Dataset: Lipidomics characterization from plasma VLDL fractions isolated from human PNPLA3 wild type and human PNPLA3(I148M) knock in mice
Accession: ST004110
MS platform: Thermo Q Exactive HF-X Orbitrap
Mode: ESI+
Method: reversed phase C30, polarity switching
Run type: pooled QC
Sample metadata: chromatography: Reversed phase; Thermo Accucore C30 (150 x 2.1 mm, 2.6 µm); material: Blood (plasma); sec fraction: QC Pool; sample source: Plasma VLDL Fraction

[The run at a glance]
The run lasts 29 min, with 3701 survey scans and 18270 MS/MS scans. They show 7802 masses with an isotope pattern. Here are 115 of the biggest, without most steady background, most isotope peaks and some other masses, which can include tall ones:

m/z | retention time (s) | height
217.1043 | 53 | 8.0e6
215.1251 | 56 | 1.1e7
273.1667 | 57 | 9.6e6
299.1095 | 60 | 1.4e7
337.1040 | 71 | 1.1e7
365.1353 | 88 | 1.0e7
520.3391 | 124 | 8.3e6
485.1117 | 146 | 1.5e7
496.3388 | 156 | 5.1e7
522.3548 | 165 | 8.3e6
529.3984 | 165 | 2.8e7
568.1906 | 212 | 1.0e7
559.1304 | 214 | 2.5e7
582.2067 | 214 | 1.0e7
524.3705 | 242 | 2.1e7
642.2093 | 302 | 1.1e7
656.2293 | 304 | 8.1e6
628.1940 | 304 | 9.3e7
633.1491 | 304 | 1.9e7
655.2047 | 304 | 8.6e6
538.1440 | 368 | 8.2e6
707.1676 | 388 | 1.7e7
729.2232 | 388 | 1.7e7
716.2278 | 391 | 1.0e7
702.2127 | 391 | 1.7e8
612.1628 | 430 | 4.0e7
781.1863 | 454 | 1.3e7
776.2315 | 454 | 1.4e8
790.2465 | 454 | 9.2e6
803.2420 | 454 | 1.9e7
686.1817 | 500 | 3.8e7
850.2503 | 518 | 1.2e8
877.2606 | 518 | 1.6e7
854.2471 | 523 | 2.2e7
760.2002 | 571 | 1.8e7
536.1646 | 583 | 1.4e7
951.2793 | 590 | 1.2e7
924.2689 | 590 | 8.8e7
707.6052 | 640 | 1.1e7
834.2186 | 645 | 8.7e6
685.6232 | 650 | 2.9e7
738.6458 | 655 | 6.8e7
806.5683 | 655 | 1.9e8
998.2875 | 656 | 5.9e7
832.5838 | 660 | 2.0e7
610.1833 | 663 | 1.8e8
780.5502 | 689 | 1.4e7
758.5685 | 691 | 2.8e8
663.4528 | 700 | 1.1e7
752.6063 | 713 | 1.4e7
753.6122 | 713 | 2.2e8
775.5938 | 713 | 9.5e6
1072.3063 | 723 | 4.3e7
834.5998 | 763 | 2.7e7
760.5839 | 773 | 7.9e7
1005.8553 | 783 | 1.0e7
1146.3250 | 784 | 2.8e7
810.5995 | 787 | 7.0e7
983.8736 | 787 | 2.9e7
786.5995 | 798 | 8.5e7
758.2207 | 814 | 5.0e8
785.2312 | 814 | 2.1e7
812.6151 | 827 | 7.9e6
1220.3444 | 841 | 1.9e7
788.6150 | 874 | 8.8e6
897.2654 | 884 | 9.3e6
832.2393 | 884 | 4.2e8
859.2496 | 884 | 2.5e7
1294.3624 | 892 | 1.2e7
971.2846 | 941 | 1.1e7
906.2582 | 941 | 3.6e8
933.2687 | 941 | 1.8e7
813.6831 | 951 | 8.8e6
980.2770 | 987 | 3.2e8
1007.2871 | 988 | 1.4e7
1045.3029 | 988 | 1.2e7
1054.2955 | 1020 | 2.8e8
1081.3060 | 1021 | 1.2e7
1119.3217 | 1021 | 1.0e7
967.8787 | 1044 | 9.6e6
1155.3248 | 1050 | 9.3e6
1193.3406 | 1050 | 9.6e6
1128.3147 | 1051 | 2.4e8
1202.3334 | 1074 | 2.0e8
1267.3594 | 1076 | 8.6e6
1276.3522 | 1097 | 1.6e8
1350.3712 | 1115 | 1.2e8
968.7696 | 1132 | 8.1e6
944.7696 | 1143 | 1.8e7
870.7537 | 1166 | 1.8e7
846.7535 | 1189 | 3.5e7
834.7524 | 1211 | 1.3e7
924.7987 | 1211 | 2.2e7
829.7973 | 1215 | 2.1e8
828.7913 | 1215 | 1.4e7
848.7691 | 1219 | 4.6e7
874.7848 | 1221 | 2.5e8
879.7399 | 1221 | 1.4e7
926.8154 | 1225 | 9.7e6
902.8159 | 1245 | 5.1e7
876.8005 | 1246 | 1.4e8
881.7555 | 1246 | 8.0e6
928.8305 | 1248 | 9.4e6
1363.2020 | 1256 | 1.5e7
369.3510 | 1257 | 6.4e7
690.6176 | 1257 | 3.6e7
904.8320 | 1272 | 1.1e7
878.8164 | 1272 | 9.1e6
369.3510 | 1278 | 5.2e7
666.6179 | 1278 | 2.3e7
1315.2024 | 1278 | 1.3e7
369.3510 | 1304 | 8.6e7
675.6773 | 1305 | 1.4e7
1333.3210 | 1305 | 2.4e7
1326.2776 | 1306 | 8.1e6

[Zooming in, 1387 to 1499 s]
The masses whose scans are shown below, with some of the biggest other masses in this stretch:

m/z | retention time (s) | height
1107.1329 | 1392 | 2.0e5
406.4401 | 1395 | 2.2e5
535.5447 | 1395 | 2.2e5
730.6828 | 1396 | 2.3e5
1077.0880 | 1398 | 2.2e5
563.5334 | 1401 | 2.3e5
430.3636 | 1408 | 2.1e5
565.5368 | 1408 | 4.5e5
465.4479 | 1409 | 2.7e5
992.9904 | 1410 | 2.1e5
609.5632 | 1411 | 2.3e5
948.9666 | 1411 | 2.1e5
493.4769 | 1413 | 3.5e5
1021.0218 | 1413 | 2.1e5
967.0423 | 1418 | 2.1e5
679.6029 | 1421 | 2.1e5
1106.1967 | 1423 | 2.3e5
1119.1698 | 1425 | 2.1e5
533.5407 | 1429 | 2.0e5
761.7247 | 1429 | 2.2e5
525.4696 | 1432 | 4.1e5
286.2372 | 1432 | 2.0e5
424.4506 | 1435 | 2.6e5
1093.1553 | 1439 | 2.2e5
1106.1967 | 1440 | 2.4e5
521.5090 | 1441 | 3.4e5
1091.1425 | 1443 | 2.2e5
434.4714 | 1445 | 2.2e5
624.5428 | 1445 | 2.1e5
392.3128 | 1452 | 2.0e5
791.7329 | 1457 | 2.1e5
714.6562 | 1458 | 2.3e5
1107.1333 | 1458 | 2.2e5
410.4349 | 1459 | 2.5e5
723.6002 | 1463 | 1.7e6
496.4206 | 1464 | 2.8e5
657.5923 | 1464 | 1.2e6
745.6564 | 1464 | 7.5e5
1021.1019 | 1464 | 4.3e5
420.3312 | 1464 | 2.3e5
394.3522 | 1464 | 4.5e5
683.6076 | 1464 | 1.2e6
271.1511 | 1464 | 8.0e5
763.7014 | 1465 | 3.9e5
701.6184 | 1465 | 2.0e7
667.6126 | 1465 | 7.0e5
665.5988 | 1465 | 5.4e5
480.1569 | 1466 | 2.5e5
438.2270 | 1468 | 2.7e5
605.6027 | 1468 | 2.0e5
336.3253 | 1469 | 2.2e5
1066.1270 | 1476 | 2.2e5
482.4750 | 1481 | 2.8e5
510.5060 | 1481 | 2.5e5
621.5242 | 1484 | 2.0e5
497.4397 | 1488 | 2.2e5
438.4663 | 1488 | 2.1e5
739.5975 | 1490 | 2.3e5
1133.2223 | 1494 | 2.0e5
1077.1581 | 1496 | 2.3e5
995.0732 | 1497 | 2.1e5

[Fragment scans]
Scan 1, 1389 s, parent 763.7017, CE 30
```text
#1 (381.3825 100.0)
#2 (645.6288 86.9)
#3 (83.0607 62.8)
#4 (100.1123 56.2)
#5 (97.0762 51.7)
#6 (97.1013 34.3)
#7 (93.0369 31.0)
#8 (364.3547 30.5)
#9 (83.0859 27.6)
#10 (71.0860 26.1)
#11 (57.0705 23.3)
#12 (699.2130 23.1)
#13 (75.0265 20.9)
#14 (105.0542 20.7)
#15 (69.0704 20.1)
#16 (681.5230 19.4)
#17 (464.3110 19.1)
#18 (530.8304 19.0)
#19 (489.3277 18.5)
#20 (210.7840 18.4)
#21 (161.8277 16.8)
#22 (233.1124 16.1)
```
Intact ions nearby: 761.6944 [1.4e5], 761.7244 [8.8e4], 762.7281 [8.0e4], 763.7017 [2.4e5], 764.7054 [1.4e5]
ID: Low-mass fragments fit 100.1123 C6H14N+, 97.1013 C7H13+, 97.0762 C5H9N2+, 83.0859 C6H11+, 83.0607 C4H7N2+.

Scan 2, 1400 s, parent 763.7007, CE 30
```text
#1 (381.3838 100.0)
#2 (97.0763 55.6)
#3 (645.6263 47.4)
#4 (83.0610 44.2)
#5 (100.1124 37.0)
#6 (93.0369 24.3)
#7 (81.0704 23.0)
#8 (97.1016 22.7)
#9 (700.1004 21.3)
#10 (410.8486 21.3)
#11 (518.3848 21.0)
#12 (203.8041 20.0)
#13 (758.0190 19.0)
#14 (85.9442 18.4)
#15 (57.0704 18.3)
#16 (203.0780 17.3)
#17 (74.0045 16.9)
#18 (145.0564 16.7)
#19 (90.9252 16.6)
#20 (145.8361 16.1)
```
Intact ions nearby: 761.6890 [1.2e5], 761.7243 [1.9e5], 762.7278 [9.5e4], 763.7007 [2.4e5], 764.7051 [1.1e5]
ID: Low-mass fragments fit 100.1124 C6H14N+, 97.1016 C7H13+, 97.0763 C5H9N2+, 83.0610 C4H7N2+, 81.0704 C6H9+.

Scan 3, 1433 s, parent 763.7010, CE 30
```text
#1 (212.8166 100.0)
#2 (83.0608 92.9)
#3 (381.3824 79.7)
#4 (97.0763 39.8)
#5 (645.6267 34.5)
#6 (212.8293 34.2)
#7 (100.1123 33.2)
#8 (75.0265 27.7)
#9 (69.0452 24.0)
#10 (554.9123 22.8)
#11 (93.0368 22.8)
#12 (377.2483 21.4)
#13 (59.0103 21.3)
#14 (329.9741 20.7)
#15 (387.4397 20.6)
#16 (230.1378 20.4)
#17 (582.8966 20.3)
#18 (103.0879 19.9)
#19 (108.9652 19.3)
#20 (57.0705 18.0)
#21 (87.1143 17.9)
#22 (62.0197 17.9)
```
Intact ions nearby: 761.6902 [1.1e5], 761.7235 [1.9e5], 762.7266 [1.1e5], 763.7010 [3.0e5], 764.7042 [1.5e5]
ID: Low-mass fragments fit 100.1123 C6H14N+, 97.0763 C5H9N2+, 83.0608 C4H7N2+, 69.0452 C3H5N2+.

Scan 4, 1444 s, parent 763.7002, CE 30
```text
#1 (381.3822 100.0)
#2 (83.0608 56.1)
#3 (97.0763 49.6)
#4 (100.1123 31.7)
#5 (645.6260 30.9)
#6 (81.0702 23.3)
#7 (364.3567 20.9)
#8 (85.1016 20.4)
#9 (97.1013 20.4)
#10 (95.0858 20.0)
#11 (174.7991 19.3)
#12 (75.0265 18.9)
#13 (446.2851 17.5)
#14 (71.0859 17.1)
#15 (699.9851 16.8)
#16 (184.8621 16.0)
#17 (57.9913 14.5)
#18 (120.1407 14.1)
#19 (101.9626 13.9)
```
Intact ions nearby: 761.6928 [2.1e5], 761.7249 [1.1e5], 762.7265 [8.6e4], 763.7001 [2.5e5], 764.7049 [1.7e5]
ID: Low-mass fragments fit 100.1123 C6H14N+, 97.0763 C5H9N2+, 85.1016 C6H13+, 83.0608 C4H7N2+, 81.0702 C6H9+.

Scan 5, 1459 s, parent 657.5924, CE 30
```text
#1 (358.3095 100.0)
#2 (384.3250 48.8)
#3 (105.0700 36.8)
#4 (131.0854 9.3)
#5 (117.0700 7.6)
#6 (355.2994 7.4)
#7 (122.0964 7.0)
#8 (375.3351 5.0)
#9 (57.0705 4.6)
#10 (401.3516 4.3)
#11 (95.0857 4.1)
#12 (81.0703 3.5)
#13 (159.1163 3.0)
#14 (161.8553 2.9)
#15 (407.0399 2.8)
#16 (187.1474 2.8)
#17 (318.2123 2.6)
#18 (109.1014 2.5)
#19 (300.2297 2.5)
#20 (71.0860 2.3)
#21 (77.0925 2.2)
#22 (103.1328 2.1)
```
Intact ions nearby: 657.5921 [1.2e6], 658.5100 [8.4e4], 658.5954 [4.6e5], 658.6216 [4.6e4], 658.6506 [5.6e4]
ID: Ion formula probably C42H77N2O3+.

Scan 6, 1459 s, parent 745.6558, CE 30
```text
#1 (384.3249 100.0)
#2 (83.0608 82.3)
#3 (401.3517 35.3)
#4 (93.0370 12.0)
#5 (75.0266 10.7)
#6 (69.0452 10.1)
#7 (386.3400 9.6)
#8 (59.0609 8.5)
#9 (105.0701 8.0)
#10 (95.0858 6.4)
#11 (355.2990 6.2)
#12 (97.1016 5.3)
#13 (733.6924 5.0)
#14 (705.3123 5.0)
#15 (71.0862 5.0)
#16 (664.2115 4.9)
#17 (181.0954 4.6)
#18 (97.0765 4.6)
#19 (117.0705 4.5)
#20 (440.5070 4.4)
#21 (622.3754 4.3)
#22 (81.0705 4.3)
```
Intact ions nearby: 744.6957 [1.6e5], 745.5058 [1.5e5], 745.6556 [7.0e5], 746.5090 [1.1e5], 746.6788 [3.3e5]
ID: Low-mass fragments fit 105.0701 C8H9+, 95.0858 C7H11+, 83.0608 C4H7N2+, 69.0452 C3H5N2+, 59.0609 C2H7N2+.

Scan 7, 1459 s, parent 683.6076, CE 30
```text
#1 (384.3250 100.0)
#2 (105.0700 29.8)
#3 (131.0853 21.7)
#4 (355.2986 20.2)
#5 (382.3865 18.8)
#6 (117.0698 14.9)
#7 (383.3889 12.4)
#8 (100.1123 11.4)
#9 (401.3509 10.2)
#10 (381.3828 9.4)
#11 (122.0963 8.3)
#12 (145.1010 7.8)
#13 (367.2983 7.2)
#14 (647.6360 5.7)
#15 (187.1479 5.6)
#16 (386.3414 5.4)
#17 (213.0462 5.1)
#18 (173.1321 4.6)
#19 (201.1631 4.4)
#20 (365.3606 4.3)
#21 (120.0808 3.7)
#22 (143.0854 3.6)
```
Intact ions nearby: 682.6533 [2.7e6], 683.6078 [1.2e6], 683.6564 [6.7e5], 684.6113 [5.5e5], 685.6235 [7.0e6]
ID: Low-mass fragments fit 131.0853 C10H11+, 122.0963 C8H12N+, 117.0698 C9H9+, 105.0700 C8H9+, 100.1123 C6H14N+.

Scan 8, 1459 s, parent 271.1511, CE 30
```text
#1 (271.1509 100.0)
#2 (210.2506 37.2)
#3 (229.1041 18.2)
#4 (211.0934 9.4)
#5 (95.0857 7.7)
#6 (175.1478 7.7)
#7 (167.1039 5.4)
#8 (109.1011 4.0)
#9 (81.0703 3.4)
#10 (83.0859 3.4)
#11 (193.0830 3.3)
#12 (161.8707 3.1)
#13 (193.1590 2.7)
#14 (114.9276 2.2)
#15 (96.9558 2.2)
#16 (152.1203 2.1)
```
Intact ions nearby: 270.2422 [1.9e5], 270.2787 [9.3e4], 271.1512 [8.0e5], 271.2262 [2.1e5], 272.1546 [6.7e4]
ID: Losses from the precursor: C3H6 to 229.1041. Ion formula probably C10H19N6O3+. This spectrum alone may not be enough to confirm it.

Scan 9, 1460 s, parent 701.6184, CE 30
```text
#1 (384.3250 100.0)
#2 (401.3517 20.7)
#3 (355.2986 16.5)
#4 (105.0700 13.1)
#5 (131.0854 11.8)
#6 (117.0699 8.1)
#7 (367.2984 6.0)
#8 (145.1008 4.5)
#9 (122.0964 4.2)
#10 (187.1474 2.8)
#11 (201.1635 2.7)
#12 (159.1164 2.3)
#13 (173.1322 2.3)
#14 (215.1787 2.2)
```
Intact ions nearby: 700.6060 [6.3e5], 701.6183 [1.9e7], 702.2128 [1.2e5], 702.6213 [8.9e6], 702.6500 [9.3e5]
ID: Assigned product ions: 145.1008 C11H13+, 131.0854 C10H11+, 122.0964 C8H12N+, 117.0699 C9H9+, 105.0700 C8H9+. Ion formula probably C44H81N2O4+. Likely class: Fatty Acyls.
Possible structures for C44H80N2O4 [M+H]+ (probability): CCCCCCC(O)CCCCCCCCCCC(=O)NCc1cccc(CNC(=O)CCCCCCCCCCC(O)CCCCCC)c1 (51%); not listed (49%)

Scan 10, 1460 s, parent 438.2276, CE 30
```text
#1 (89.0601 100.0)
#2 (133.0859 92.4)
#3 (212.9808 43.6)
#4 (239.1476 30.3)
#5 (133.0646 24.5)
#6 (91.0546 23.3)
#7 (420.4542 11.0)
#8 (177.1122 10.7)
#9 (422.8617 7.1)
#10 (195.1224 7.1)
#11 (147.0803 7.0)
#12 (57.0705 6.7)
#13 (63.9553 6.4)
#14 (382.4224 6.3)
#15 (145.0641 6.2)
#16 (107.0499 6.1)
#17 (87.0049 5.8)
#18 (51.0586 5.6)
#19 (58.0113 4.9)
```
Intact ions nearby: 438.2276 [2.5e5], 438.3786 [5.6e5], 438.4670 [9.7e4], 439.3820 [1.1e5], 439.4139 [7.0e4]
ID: Low-mass fragments fit 147.0803 C10H11O+, 133.0859 C6H13O3+, 133.0646 C9H9O+, 91.0546 C7H7+, 89.0601 C4H9O2+. Commonly read as 133.0859 (polyethylene glycol unit), 91.0546 (benzyl or tropylium), 89.0601 (polyethylene glycol unit), though other structures fit. The spectrum may be mixed.

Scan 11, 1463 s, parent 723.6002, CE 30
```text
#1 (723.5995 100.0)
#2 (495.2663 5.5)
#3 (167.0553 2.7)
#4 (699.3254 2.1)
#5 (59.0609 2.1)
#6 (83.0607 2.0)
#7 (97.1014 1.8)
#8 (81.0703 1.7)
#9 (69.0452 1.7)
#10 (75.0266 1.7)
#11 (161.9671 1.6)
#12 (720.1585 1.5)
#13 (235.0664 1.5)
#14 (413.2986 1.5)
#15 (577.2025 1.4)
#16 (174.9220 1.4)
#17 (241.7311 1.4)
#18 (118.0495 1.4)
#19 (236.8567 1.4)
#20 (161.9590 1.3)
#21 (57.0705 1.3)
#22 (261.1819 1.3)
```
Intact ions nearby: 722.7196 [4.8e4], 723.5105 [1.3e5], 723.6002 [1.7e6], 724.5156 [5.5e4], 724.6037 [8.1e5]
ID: Low-mass fragments fit 97.1014 C7H13+, 83.0607 C4H7N2+, 81.0703 C6H9+, 69.0452 C3H5N2+, 59.0609 C2H7N2+.

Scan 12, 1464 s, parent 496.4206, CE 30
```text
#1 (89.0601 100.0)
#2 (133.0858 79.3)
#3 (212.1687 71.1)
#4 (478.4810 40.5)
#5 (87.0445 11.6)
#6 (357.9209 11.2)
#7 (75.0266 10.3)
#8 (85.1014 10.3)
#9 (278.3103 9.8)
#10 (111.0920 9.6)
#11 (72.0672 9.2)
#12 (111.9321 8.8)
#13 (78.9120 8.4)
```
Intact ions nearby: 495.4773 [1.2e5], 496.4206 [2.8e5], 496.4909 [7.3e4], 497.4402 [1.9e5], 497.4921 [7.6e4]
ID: Ion formula probably C26H58NO7+. This spectrum alone may not be enough to confirm it.
Possible structures for C26H54O7 [M+NH4]+ (probability): 3,6,9,12,15,18-Hexaoxadotriacontan-1-ol, CCCCCCCCCCCCCCOCCOCCOCCOCCOCCOCCO (20%); CCCCCCCCCCCCC(C)OCCOCCOCCOCCOCCOCCO (in silico) (3%); not listed (77%)

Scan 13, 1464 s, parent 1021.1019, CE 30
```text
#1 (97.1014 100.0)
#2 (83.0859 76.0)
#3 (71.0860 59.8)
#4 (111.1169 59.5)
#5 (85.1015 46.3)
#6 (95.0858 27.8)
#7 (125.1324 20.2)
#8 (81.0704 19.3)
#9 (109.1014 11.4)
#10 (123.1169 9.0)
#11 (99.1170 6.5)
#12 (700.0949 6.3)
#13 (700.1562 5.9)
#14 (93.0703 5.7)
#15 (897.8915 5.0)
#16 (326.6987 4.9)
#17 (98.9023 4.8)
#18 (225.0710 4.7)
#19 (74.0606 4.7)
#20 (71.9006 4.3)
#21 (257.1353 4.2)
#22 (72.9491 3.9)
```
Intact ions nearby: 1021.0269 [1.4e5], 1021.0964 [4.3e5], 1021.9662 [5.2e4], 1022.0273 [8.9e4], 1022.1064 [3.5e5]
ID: Low-mass fragments fit 111.1169 C8H15+, 97.1014 C7H13+, 85.1015 C6H13+, 83.0859 C6H11+, 71.0860 C5H11+.

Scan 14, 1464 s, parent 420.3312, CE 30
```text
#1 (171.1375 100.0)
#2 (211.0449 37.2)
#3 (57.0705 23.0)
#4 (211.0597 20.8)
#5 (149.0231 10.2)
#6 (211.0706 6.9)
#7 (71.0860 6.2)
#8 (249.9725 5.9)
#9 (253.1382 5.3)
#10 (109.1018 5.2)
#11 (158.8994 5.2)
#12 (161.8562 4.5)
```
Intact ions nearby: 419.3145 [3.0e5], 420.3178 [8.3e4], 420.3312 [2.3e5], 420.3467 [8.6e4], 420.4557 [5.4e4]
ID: Likely Triethylene glycol bis(2-ethylhexanoate), CCCCC(CC)C(=O)OCCOCCOCCOC(=O)C(CC)CCCC or a close isomer (C22H42O6, [M+NH4]+). The spectrum may be mixed.
Possible structures for C22H42O6 [M+NH4]+ (probability): Triethylene glycol bis(2-ethylhexanoate), CCCCC(CC)C(=O)OCCOCCOCCOC(=O)C(CC)CCCC (24%); 2-[2-(2-octanoyloxyethoxy)ethoxy]ethyl octanoate, CCCCCCCC(=O)OCCOCCOCCOC(=O)CCCCCCC (3%); CCCC(CCC)C(=O)OCCOCCOCCOC(=O)C(CCC)CCC (in silico) (3%); not listed (70%)

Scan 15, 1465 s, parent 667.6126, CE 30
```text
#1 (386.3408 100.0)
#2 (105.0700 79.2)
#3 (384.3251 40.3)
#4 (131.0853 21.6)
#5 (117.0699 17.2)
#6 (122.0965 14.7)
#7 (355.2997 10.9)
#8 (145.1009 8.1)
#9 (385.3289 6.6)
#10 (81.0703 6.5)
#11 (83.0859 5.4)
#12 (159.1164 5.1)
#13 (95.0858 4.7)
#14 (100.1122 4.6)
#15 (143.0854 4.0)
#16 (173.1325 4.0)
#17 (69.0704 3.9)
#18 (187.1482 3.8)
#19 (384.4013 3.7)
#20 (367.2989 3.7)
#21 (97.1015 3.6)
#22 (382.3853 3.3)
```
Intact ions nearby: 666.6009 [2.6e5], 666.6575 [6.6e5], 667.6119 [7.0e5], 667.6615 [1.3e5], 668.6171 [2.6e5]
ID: Low-mass fragments fit 145.1009 C11H13+, 131.0853 C10H11+, 122.0965 C8H12N+, 117.0699 C9H9+, 105.0700 C8H9+.

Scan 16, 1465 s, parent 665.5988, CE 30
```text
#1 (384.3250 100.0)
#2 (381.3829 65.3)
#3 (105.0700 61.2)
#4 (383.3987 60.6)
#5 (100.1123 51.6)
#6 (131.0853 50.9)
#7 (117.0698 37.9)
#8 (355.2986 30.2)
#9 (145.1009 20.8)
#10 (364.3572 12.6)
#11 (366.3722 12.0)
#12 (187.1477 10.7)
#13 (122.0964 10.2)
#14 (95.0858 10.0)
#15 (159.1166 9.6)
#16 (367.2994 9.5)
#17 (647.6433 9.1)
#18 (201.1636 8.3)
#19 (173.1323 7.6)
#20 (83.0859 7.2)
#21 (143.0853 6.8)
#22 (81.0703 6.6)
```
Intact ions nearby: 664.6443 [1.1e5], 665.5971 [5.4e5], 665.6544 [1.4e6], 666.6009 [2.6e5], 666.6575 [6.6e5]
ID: Low-mass fragments fit 145.1009 C11H13+, 131.0853 C10H11+, 117.0698 C9H9+, 105.0700 C8H9+, 100.1123 C6H14N+. The spectrum may be mixed.

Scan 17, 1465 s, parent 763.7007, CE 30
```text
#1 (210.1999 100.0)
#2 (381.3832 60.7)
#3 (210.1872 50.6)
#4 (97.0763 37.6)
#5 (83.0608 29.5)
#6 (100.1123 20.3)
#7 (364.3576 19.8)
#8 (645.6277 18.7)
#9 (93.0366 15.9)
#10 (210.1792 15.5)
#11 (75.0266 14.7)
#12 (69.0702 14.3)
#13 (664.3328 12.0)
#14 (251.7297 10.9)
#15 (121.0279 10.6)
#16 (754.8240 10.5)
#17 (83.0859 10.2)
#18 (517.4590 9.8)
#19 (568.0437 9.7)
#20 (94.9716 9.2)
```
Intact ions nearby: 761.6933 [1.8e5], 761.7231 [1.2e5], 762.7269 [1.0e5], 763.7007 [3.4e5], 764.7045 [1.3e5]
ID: Low-mass fragments fit 100.1123 C6H14N+, 97.0763 C5H9N2+, 83.0859 C6H11+, 83.0608 C4H7N2+, 69.0702 C5H9+.

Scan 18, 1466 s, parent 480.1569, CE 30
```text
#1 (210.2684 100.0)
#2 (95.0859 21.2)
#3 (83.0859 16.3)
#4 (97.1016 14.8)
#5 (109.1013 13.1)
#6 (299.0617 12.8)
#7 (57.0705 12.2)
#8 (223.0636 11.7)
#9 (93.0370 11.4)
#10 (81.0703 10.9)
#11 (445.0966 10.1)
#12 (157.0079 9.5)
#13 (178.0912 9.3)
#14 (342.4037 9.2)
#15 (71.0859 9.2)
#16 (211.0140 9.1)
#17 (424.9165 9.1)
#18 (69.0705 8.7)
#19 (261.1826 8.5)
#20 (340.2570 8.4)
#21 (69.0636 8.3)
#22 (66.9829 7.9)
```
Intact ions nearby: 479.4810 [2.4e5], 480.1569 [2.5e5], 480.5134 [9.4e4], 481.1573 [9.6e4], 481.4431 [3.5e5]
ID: Low-mass fragments fit 109.1013 C8H13+, 97.1016 C7H13+, 95.0859 C7H11+, 83.0859 C6H11+, 81.0703 C6H9+.

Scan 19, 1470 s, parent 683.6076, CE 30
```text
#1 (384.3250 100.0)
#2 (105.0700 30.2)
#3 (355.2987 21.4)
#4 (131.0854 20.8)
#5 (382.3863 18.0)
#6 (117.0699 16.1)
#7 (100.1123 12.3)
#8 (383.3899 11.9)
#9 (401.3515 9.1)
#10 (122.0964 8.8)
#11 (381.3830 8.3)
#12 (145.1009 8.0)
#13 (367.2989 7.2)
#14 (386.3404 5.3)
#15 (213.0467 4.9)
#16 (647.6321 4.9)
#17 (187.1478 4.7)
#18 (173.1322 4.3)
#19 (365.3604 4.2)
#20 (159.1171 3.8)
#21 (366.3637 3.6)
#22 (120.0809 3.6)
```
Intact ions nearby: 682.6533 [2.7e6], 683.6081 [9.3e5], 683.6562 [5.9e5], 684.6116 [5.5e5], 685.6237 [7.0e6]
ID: Low-mass fragments fit 131.0854 C10H11+, 122.0964 C8H12N+, 117.0699 C9H9+, 105.0700 C8H9+, 100.1123 C6H14N+.

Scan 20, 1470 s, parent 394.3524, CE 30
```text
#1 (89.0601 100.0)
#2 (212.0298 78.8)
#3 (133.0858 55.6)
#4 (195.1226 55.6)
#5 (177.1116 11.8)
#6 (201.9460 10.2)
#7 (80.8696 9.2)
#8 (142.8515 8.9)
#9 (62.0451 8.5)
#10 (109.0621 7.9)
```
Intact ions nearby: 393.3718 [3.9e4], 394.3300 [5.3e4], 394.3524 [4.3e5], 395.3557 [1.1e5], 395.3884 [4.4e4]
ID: Ion C21H48NO5+, likely [M+NH4]+ of C21H44O5; structure open. Likely class: Organooxygen compounds.
Possible structures for C21H44O5 [M+NH4]+ (probability): 2-[2-[2-(2-tridecoxyethoxy)ethoxy]ethoxy]ethanol, CCCCCCCCCCCCCOCCOCCOCCOCCO (8%); 2-[2-[2-(2-tridecan-7-yloxyethoxy)ethoxy]ethoxy]ethanol, CCCCCCC(CCCCCC)OCCOCCOCCOCCO (6%); CCCCCCCCCCCC(C)OCCOCCOCCOCCO (in silico) (4%); not listed (82%)

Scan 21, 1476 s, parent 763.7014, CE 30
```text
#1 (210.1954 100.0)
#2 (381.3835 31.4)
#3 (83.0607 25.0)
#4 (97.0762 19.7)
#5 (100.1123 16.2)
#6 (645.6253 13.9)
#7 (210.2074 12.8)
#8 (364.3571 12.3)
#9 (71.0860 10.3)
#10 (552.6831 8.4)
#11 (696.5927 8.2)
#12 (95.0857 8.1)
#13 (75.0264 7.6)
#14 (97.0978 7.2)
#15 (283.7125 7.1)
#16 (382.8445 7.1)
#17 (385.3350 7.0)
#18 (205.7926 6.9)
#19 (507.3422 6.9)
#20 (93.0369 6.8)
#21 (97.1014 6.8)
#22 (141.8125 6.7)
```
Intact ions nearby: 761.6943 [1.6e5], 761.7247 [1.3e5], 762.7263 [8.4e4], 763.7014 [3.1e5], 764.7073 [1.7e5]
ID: Low-mass fragments fit 100.1123 C6H14N+, 97.0762 C5H9N2+, 95.0857 C7H11+, 83.0607 C4H7N2+, 71.0860 C5H11+.

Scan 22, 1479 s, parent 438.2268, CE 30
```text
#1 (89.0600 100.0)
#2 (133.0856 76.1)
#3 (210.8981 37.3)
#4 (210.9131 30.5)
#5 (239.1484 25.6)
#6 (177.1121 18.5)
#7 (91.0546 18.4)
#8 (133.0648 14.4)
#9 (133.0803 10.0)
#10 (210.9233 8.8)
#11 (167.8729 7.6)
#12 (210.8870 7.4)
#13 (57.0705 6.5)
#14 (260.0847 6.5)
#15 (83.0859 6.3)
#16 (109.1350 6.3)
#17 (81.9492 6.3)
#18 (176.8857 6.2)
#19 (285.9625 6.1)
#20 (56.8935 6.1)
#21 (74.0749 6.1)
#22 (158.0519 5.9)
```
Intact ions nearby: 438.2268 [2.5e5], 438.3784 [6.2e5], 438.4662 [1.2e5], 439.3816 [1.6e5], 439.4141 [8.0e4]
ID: Low-mass fragments fit 133.0856 C6H13O3+, 91.0546 C7H7+, 89.0600 C4H9O2+, 83.0859 C6H11+. Commonly read as 133.0856 (polyethylene glycol unit), 91.0546 (benzyl or tropylium), 89.0600 (polyethylene glycol unit), though other structures fit. The spectrum may be mixed.

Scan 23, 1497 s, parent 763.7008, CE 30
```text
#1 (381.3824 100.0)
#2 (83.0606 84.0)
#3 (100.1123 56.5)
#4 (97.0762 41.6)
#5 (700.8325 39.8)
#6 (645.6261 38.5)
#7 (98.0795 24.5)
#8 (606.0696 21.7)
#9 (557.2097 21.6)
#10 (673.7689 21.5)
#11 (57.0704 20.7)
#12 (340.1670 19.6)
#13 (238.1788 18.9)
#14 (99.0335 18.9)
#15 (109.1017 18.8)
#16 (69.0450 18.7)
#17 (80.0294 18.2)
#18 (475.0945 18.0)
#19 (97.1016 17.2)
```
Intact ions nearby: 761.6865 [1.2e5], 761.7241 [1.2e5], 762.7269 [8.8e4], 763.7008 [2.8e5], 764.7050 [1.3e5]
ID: Low-mass fragments fit 109.1017 C8H13+, 100.1123 C6H14N+, 97.0762 C5H9N2+, 83.0606 C4H7N2+, 57.0704 C4H9+.

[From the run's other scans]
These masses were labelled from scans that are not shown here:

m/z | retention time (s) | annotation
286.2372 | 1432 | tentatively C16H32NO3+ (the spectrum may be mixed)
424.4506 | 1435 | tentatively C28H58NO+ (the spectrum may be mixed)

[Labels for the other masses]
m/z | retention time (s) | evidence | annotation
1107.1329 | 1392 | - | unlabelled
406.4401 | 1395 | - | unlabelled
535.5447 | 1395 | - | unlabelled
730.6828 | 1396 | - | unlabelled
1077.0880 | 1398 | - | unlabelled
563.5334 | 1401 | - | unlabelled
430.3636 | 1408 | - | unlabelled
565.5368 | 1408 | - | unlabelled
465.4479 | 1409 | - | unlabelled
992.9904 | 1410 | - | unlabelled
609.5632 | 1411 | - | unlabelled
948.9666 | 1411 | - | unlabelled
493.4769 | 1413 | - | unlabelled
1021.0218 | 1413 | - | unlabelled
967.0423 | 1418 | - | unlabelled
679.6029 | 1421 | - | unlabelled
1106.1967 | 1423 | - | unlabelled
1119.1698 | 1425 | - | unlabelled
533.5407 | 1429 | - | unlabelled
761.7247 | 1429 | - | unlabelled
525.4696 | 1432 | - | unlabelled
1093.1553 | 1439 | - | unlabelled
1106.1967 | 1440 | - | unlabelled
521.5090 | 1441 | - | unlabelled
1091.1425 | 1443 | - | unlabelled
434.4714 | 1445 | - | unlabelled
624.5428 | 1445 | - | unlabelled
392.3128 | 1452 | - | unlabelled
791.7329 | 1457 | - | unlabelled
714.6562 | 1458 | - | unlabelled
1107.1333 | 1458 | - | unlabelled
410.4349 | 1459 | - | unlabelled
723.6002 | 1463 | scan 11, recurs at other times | unlabelled (perhaps background, or a peak's tail)
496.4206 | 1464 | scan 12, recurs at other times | tentatively C26H58NO7+ (perhaps background, or a peak's tail)
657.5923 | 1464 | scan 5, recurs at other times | tentatively C42H77N2O3+ (perhaps background, or a peak's tail)
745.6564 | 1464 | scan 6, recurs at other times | unlabelled (perhaps background, or a peak's tail)
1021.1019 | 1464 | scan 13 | unlabelled
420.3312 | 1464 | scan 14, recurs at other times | likely Triethylene glycol bis(2-ethylhexanoate) or an isomer, C22H42O6 [M+NH4]+ (the spectrum may be mixed), usually a lab contaminant (perhaps background, or a peak's tail)
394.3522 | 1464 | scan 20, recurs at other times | probably C21H44O5 [M+NH4]+ (perhaps background, or a peak's tail)
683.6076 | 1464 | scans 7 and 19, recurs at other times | unlabelled (perhaps background, or a peak's tail)
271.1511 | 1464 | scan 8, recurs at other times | tentatively C10H19N6O3+ (perhaps background, or a peak's tail)
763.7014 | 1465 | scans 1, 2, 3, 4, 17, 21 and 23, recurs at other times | unlabelled (perhaps background, or a peak's tail)
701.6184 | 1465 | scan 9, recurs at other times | tentatively C44H81N2O4+ (perhaps background, or a peak's tail)
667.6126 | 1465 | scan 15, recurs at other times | unlabelled (perhaps background, or a peak's tail)
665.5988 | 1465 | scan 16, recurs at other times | unlabelled (perhaps background, or a peak's tail)
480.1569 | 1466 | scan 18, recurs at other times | unlabelled (perhaps background, or a peak's tail)
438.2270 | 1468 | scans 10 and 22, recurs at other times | unlabelled (perhaps background, or a peak's tail)
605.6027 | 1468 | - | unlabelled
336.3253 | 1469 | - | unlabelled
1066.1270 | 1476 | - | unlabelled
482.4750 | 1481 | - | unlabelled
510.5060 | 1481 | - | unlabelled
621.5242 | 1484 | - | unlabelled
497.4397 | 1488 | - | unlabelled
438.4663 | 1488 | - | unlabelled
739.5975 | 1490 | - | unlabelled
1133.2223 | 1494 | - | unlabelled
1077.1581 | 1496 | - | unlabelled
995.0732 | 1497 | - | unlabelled